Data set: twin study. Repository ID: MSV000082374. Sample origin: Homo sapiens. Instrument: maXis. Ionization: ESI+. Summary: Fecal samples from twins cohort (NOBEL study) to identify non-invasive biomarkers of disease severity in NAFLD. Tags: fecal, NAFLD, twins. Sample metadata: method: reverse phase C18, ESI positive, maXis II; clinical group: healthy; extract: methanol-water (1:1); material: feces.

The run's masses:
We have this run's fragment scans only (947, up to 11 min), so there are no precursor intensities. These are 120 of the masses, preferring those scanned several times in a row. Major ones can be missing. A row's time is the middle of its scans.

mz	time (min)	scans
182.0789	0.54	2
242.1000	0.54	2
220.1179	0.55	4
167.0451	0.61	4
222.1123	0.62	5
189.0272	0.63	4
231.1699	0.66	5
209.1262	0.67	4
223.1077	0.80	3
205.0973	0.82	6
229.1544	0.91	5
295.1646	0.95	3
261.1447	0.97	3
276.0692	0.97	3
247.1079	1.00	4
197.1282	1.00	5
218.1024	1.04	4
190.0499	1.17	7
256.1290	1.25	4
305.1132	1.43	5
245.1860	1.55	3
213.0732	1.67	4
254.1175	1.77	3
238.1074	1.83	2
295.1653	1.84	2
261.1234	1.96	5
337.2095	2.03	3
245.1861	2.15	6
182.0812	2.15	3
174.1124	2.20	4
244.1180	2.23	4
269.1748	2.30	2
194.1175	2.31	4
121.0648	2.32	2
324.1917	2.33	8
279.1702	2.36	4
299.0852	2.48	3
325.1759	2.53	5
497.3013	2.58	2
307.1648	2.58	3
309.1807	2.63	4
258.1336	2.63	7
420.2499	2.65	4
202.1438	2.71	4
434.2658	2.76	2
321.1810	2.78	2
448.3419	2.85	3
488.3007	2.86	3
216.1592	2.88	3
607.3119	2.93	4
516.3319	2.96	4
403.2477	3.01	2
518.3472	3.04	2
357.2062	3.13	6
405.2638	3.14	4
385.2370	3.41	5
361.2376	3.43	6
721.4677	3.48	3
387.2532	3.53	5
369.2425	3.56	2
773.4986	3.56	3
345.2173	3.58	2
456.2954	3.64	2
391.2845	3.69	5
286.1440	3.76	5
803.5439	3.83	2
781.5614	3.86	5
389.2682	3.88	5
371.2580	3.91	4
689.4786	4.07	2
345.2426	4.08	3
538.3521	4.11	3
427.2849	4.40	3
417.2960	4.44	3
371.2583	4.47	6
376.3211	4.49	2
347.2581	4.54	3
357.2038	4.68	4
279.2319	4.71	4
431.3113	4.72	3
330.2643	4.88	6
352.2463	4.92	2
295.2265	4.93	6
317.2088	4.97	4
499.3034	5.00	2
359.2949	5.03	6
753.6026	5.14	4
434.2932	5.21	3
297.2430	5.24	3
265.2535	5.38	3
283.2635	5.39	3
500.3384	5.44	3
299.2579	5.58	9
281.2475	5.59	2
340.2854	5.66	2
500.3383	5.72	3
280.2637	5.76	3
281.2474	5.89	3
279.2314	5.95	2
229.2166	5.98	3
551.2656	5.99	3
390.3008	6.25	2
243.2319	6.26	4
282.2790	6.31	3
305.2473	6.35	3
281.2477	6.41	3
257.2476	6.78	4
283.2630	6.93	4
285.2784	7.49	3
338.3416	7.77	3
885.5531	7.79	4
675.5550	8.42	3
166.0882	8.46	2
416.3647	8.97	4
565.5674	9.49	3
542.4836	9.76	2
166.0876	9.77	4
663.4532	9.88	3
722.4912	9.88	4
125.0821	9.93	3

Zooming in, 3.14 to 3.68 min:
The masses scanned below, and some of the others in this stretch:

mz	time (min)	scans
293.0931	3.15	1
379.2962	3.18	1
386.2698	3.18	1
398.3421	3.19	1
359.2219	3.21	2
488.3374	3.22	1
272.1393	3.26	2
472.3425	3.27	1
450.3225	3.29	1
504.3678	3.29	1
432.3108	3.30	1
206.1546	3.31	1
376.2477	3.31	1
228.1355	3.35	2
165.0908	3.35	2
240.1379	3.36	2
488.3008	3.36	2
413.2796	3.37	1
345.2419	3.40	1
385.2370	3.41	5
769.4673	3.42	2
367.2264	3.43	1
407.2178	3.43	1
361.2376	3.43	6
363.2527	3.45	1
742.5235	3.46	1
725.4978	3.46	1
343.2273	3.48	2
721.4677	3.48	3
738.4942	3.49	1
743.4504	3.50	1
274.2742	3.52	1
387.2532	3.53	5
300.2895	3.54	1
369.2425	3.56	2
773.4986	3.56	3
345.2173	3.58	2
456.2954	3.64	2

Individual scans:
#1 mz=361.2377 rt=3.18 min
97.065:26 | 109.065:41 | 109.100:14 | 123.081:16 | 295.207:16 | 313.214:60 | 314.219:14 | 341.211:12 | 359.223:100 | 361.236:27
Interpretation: Likely formula C22H32O4 ([M+H]+, ion C22H33O4+).

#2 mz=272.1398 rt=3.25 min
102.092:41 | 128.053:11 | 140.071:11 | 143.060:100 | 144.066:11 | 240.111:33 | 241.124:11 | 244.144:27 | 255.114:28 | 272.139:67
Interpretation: Tentative composition C15H18N3O2+.
Peak formulas, by exact mass:
102.092 = C5H12NO+
140.071 = C7H10NO2+
143.060 = C9H7N2+
244.144 = C14H18N3O+ loss of CO
255.114 = C15H15N2O2+ loss of NH3
272.139 = C15H18N3O2+ (precursor)

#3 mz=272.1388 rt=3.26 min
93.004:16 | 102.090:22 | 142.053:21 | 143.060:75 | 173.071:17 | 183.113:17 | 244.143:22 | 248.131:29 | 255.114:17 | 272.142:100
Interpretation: Losses from the precursor: CO to 244.143. Small ions: 143.060 C9H7N2+.

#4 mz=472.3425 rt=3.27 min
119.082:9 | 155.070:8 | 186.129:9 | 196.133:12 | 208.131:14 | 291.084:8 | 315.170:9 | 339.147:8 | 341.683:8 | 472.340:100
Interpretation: Tentative composition C29H46NO4+. Another ion of the same compound would help confirm this.

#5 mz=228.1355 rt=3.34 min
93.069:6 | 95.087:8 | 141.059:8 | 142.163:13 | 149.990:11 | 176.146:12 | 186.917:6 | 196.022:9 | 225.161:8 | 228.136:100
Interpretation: Ion formula C13H19NNaO+; adduct and structure open. Another ion of the same compound would help confirm this.

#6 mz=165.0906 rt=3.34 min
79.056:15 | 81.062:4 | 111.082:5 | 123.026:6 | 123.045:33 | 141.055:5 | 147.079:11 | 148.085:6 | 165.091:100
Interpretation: Ion formula C10H13O2+; adduct and structure open. A better scan would help confirm this.

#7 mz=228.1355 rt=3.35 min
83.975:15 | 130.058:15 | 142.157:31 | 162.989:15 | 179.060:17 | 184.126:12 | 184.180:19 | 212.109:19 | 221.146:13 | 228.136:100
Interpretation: Ion formula C13H19NNaO+; adduct and structure open. Another ion of the same compound would help confirm this. Much of the strong signal is not assigned to this ion.

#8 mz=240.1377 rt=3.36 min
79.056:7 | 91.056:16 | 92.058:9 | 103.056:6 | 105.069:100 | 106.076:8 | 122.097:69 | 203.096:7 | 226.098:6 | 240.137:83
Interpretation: Likely formula C16H17NO ([M+H]+, ion C16H18NO+). A better scan would help confirm this.
Chance of each structure for C16H17NO [M+H]+:
2-phenyl-N-(2-phenylethyl)acetamide, O=C(Cc1ccccc1)NCCc1ccccc1: 0.13
not listed: 0.87
Peak formulas, by exact mass:
105.069 = C8H9+
122.097 = C8H12N+
240.137 = C16H18NO+ (precursor)

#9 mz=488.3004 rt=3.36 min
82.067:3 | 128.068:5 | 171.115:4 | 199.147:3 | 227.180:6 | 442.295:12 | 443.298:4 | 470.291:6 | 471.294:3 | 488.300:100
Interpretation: Ion formula C28H42NO6+; adduct and structure open.

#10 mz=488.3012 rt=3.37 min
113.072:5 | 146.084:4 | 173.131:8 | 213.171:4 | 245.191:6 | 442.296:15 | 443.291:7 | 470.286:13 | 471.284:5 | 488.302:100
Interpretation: Tentative composition C28H42NO6+.

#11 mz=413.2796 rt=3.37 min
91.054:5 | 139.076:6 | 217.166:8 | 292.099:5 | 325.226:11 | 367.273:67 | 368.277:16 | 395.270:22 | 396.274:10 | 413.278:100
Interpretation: Tentative composition C25H37N2O3+.
Peak formulas, by exact mass:
91.054 = C7H7+
139.076 = C8H11O2+
325.226 = C21H29N2O+ loss of C4H8O2
367.273 = C24H35N2O+ loss of CH2O2
395.270 = C25H35N2O2+ loss of H2O
413.278 = C25H37N2O3+ (precursor)

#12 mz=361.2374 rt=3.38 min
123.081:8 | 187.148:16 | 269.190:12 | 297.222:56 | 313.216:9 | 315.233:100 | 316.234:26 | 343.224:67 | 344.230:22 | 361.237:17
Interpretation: Likely formula C22H32O4 ([M+H]+, ion C22H33O4+). A better scan would help confirm this.
Chance of each structure for C22H32O4 [M+H]+:
CC(C(=O)O)C1CCC2C3CCC4CC5CCC4(C)C3(O5)C(=O)CC12C: 0.10
9alpha-hydroxy-3-oxo-23,24-bisnorchol-4-en-22-oate, CC(C(=O)O)C1CCC2C3CCC4=CC(=O)CCC4(C)C3(O)CCC12C: 0.05
not listed: 0.85
Peak formulas, by exact mass:
187.148 = C14H19+
269.190 = C19H25O+ loss of C3H8O3
297.222 = C21H29O+ loss of CH2O2 + H2O
313.216 = C21H29O2+ loss of CH4O2
315.233 = C21H31O2+ loss of CH2O2
361.237 = C22H33O4+ (precursor)

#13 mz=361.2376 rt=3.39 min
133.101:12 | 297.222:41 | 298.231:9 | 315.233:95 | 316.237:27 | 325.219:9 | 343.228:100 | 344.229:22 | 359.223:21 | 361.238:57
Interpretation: Likely formula C22H32O4 ([M+H]+, ion C22H33O4+).
Chance of each structure for C22H32O4 [M+H]+:
CC(C(=O)O)C1CCC2C3CCC4CC5CCC4(C)C3(O5)C(=O)CC12C: 0.10
CC(=O)C1(O)CCC2C3CC=C4CC(OC=O)CCC4(C)C3CCC21C: 0.03
CC(=O)C1(C(=O)O)CCC2C3CC=C4CC(O)CCC4(C)C3CCC21C: 0.03
not listed: 0.84
Peak formulas, by exact mass:
133.101 = C10H13+
297.222 = C21H29O+ loss of CH2O2 + H2O
315.233 = C21H31O2+ loss of CH2O2
343.228 = C22H31O3+ loss of H2O
361.238 = C22H33O4+ (precursor)

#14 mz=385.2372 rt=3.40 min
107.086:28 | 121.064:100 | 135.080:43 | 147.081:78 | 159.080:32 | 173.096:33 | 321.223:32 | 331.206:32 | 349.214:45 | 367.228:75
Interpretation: Ion formula C24H33O4+; adduct and structure open.
Peak formulas, by exact mass:
107.086 = C8H11+
121.064 = C8H9O+
135.080 = C9H11O+
147.081 = C10H11O+
159.080 = C11H11O+
173.096 = C12H13O+
321.223 = C23H29O+ loss of CH2O2 + H2O
331.206 = C24H27O+ loss of 3 H2O
349.214 = C24H29O2+ loss of 2 H2O
367.228 = C24H31O3+ loss of H2O

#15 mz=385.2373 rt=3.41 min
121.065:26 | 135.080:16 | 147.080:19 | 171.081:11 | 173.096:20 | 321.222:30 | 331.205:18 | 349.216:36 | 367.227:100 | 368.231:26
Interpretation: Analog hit: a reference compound | CC(C=CC(=O)O)C1CCC2C3C(=O)CC4CC(O)CCC4(C)C3CCC12C | [M+H-H2O]+ | delta +13.9793 | +O -H2. 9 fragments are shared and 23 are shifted. That gives C24H33O4+. The scaffold is a hypothesis.
Peak formulas, by exact mass:
121.065 = C8H9O+
147.080 = C10H11O+
171.081 = C12H11O+
173.096 = C12H13O+
321.222 = C23H29O+ loss of CH2O2 + H2O
331.205 = C24H27O+ loss of 3 H2O
349.216 = C24H29O2+ loss of 2 H2O
367.227 = C24H31O3+ loss of H2O

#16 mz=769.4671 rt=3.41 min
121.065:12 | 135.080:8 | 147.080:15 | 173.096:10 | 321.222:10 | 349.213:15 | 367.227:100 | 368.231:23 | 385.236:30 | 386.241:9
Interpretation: Tentative composition C48H65O8+.
Peak formulas, by exact mass:
121.065 = C8H9O+
135.080 = C9H11O+
147.080 = C10H11O+
173.096 = C12H13O+
321.222 = C23H29O+
367.227 = C24H31O3+
385.236 = C24H33O4+

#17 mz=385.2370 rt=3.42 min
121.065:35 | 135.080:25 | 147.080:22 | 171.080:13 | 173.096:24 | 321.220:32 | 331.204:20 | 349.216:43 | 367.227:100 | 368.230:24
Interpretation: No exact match. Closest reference: 3-alpha-7-beta-12-keto, CC(CCC(=O)O)C1CCC2C3C(O)CC4CC(O)CCC4(C)C3CC(=O)C12C ([M+H-2H2O]+ 371.2581), shifted by +13.9793 (+O -H2). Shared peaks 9, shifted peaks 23. That gives C24H33O4+. The scaffold is a hypothesis.
Peak formulas, by exact mass:
121.065 = C8H9O+
135.080 = C9H11O+
147.080 = C10H11O+
171.080 = C12H11O+
173.096 = C12H13O+
321.220 = C23H29O+ loss of CH2O2 + H2O
331.204 = C24H27O+ loss of 3 H2O
349.216 = C24H29O2+ loss of 2 H2O
367.227 = C24H31O3+ loss of H2O

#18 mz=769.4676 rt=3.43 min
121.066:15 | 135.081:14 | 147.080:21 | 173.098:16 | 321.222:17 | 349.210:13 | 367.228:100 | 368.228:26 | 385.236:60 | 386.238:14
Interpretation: Tentative composition C48H65O8+.
Peak formulas, by exact mass:
135.081 = C9H11O+
147.080 = C10H11O+
321.222 = C23H29O+
367.228 = C24H31O3+
385.236 = C24H33O4+

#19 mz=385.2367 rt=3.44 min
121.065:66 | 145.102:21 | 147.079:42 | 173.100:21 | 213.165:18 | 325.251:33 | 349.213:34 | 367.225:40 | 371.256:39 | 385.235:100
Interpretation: Ion formula C24H33O4+; adduct and structure open.

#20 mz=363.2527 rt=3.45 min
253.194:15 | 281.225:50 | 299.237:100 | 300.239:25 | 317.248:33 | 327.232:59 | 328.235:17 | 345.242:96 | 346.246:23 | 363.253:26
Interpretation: Ion formula C22H35O4+; adduct and structure open.
Peak formulas, by exact mass:
253.194 = C19H25+
281.225 = C21H29+
299.237 = C21H31O+ loss of CH2O2 + H2O
317.248 = C21H33O2+ loss of CH2O2
327.232 = C22H31O2+ loss of 2 H2O
345.242 = C22H33O3+ loss of H2O
363.253 = C22H35O4+ (precursor)

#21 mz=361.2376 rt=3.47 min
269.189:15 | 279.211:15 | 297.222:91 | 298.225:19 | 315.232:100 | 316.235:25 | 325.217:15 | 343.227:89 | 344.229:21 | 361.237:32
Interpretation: Ion formula C22H33O4+; adduct and structure open.
Peak formulas, by exact mass:
269.189 = C19H25O+ loss of C3H8O3
279.211 = C21H27+
297.222 = C21H29O+ loss of CH2O2 + H2O
315.232 = C21H31O2+ loss of CH2O2
325.217 = C22H29O2+ loss of 2 H2O
343.227 = C22H31O3+ loss of H2O
361.237 = C22H33O4+ (precursor)

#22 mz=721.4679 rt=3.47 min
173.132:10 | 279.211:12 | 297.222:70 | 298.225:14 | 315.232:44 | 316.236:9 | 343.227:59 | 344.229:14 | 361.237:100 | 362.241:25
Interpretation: This mass peaks at the same time as that of scan 1, and the two masses fit one molecule, C22H32O4, as [M+H]+ there and [2M+H]+ here. That would make the ion C44H65O8+.
Peak formulas, by exact mass:
173.132 = C13H17+
279.211 = C21H27+
297.222 = C21H29O+
315.232 = C21H31O2+
343.227 = C22H31O3+
361.237 = C22H33O4+

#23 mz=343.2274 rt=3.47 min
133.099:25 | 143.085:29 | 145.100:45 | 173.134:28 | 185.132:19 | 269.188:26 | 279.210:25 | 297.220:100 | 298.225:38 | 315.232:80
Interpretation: This mass peaks at the same time as that of scan 1, and the two masses fit one molecule, C22H32O4, as [M+H]+ there and [M+H-H2O]+ here. So this ion is probably C22H31O3+.
Peak formulas, by exact mass:
143.085 = C11H11+
185.132 = C14H17+
279.210 = C21H27+ loss of CH2O2 + H2O
297.220 = C21H29O+ loss of CH2O2
315.232 = C21H31O2+ loss of CO

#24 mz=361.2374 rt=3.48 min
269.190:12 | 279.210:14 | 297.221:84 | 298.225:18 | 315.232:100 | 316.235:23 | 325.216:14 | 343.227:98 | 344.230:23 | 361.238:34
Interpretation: Level 3: related to the [M+H]+ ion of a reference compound, C=CC1(C)CC(O)C2(CCC3C(C)(C(=O)O)CCCC3(C)C2=O)C1, with +C2H2 (+26.0157 Da). (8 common, 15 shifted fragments) Likely C22H32O4, observed as [M+H]+. The formula is firmer than the structure.
Peak formulas, by exact mass:
279.210 = C21H27+
297.221 = C21H29O+ loss of CH2O2 + H2O
315.232 = C21H31O2+ loss of CH2O2
325.216 = C22H29O2+ loss of 2 H2O
343.227 = C22H31O3+ loss of H2O
361.238 = C22H33O4+ (precursor)

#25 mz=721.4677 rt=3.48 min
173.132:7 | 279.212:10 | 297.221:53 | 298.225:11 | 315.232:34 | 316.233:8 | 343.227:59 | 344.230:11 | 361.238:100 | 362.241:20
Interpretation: This mass peaks at the same time as that of scan 1, and together they fit one molecule, C22H32O4, as [M+H]+ there and [2M+H]+ here. The ion is then C44H65O8+.
Peak formulas, by exact mass:
173.132 = C13H17+
297.221 = C21H29O+
315.232 = C21H31O2+
343.227 = C22H31O3+
361.238 = C22H33O4+

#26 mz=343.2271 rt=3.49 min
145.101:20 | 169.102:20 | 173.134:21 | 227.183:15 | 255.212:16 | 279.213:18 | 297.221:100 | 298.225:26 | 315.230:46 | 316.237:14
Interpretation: This mass peaks at the same time as that of scan 1, and the two masses fit one molecule, C22H32O4, as [M+H]+ there and [M+H-H2O]+ here. That would make the ion C22H31O3+.

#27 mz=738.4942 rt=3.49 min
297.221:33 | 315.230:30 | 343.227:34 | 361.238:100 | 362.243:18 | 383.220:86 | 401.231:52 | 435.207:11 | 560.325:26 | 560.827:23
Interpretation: This mass peaks at the same time as that of scan 1, and together they fit one molecule, C22H32O4, as [M+H]+ there and [2M+NH4]+ here. The ion is then C44H68NO8+.
Peak formulas, by exact mass:
297.221 = C21H29O+
315.230 = C21H31O2+
343.227 = C22H31O3+
361.238 = C22H33O4+
383.220 = C24H31O4+
401.231 = C24H33O5+

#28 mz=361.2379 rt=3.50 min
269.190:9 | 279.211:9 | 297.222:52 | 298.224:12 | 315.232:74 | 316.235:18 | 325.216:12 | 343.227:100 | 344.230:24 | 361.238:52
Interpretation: Ion formula C22H33O4+; adduct and structure open.
Peak formulas, by exact mass:
269.190 = C19H25O+ loss of C3H8O3
279.211 = C21H27+
297.222 = C21H29O+ loss of CH2O2 + H2O
315.232 = C21H31O2+ loss of CH2O2
325.216 = C22H29O2+ loss of 2 H2O
343.227 = C22H31O3+ loss of H2O
361.238 = C22H33O4+ (precursor)

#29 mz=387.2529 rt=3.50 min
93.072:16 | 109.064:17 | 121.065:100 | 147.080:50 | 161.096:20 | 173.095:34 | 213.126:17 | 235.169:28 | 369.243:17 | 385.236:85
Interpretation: Likely formula C24H34O4 ([M+H]+, ion C24H35O4+).
Peak formulas, by exact mass:
109.064 = C7H9O+
121.065 = C8H9O+
147.080 = C10H11O+
161.096 = C11H13O+
213.126 = C15H17O+
235.169 = C15H23O2+
369.243 = C24H33O3+ loss of H2O

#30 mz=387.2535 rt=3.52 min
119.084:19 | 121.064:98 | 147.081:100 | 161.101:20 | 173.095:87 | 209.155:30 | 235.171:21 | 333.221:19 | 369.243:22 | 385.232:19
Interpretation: Ion formula C24H35O4+; adduct and structure open.
Peak formulas, by exact mass:
121.064 = C8H9O+
147.081 = C10H11O+
333.221 = C24H29O+ loss of 3 H2O
369.243 = C24H33O3+ loss of H2O

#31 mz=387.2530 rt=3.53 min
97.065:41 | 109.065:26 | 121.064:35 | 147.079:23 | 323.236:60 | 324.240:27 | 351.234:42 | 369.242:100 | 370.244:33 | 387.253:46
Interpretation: Likely formula C24H34O4 ([M+H]+, ion C24H35O4+).
Chance of each structure for C24H34O4 [M+H]+:
3,12-Dioxochol-4-en-24-oic Acid, CC(CCC(=O)O)C1CCC2C3CCC4=CC(=O)CCC4(C)C3CC(=O)C12C: 0.40
CC12CCC(=O)C=C1CCC1C2CCC2(C)C1C1CCC1C2(O)CCC(=O)O: 0.03
not listed: 0.57
Peak formulas, by exact mass:
97.065 = C6H9O+
109.065 = C7H9O+
121.064 = C8H9O+
323.236 = C23H31O+ loss of CH2O2 + H2O
369.242 = C24H33O3+ loss of H2O
387.253 = C24H35O4+ (precursor)

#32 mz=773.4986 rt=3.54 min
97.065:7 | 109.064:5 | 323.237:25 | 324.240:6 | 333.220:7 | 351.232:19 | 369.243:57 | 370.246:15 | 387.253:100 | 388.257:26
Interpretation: Comes out with scan 29, and together they fit one molecule, C24H34O4, as [M+H]+ there and [2M+H]+ here. The ion is then C48H69O8+.
Peak formulas, by exact mass:
97.065 = C6H9O+
109.064 = C7H9O+
323.237 = C23H31O+
333.220 = C24H29O+
351.232 = C24H31O2+
369.243 = C24H33O3+
387.253 = C24H35O4+

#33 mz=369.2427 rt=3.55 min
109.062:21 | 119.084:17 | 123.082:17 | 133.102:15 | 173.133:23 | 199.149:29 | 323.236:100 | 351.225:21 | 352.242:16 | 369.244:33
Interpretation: Comes out with scan 29, and the two masses fit one molecule, C24H34O4, as [M+H]+ there and [M+H-H2O]+ here. So this ion is probably C24H33O3+.

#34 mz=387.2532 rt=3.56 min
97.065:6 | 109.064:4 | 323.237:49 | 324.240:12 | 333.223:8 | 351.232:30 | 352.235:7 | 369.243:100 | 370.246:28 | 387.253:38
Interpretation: Ion formula C24H35O4+; adduct and structure open. Likely class: Steroids and steroid derivatives.
Peak formulas, by exact mass:
97.065 = C6H9O+
109.064 = C7H9O+
323.237 = C23H31O+ loss of CH2O2 + H2O
333.223 = C24H29O+ loss of 3 H2O
351.232 = C24H31O2+ loss of 2 H2O
369.243 = C24H33O3+ loss of H2O
387.253 = C24H35O4+ (precursor)

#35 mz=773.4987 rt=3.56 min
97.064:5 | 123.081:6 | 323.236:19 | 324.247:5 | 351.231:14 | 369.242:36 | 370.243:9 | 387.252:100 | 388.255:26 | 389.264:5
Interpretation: Elutes with scan 29, and together they fit one molecule, C24H34O4, as [M+H]+ there and [2M+H]+ here. The ion is then C48H69O8+.
Peak formulas, by exact mass:
97.064 = C6H9O+
123.081 = C8H11O+
323.236 = C23H31O+
351.231 = C24H31O2+
369.242 = C24H33O3+
387.252 = C24H35O4+

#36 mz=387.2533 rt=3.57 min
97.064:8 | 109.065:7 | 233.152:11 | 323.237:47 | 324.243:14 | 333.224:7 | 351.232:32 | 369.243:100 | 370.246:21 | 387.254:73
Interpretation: Ion formula C24H35O4+; adduct and structure open. Likely class: Steroids and steroid derivatives.
Peak formulas, by exact mass:
97.064 = C6H9O+
109.065 = C7H9O+
233.152 = C15H21O2+
323.237 = C23H31O+ loss of CH2O2 + H2O
351.232 = C24H31O2+ loss of 2 H2O
369.243 = C24H33O3+ loss of H2O
387.254 = C24H35O4+ (precursor)

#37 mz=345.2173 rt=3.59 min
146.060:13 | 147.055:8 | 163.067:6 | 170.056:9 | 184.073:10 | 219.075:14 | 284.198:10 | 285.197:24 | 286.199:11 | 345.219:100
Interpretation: Losses from the precursor: C2H4O2 to 285.197.

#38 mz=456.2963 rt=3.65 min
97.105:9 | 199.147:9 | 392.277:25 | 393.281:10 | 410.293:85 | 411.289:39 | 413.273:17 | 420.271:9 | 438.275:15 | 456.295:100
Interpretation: No confident match or formula.

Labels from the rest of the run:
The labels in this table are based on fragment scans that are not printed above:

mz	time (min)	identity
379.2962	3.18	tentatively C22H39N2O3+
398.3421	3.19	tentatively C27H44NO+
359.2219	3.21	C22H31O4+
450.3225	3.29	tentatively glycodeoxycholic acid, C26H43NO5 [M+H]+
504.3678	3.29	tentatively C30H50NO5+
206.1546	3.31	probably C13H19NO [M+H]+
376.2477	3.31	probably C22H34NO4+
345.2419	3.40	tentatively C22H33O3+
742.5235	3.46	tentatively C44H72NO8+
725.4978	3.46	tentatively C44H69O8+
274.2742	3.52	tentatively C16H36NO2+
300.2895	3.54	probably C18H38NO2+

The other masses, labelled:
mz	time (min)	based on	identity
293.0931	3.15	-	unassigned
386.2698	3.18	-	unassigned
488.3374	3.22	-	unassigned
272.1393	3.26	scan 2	tentatively C15H18N3O2+
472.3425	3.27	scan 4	tentatively C29H46NO4+
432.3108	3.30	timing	probably [M+H-H2O]+ of the molecule that gives 450.3225 (tentatively glycodeoxycholic acid)
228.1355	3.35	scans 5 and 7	probably C13H19NNaO+
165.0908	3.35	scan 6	probably C10H13O2+
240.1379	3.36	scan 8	probably C16H17NO [M+H]+
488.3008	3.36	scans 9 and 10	probably C28H42NO6+
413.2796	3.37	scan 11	tentatively C25H37N2O3+
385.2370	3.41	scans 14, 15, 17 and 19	C24H33O4+
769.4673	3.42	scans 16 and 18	tentatively C48H65O8+
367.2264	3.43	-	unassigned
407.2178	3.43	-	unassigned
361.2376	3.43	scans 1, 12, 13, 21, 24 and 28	probably C22H32O4 [M+H]+
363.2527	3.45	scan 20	C22H35O4+
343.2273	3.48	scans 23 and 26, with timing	probably [M+H-H2O]+ of the molecule that gives 361.2376 (C22H32O4)
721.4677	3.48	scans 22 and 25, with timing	probably [2M+H]+ of the molecule that gives 361.2376 (C22H32O4)
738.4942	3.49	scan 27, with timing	probably [2M+NH4]+ of the molecule that gives 361.2376 (C22H32O4)
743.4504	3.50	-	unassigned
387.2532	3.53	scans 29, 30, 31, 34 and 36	probably C24H34O4 [M+H]+
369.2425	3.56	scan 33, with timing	probably [M+H-H2O]+ of the molecule that gives 387.2532 (C24H34O4)
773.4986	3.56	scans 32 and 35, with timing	probably [2M+H]+ of the molecule that gives 387.2532 (C24H34O4)
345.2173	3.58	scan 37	unassigned
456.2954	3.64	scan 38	unassigned

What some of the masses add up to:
- At 3.29 min, 2 masses probably come from one molecule, tentatively glycodeoxycholic acid (C26H43NO5): 450.3225 [M+H]+ and 432.3108 [M+H-H2O]+.
- At 3.43 min, 4 masses probably come from one molecule, C22H32O4: 361.2376 [M+H]+, 343.2273 [M+H-H2O]+, 721.4677 [2M+H]+ and 738.4942 [2M+NH4]+.
- At 3.53 min, 3 masses probably come from one molecule, C24H34O4: 387.2532 [M+H]+, 369.2425 [M+H-H2O]+ and 773.4986 [2M+H]+.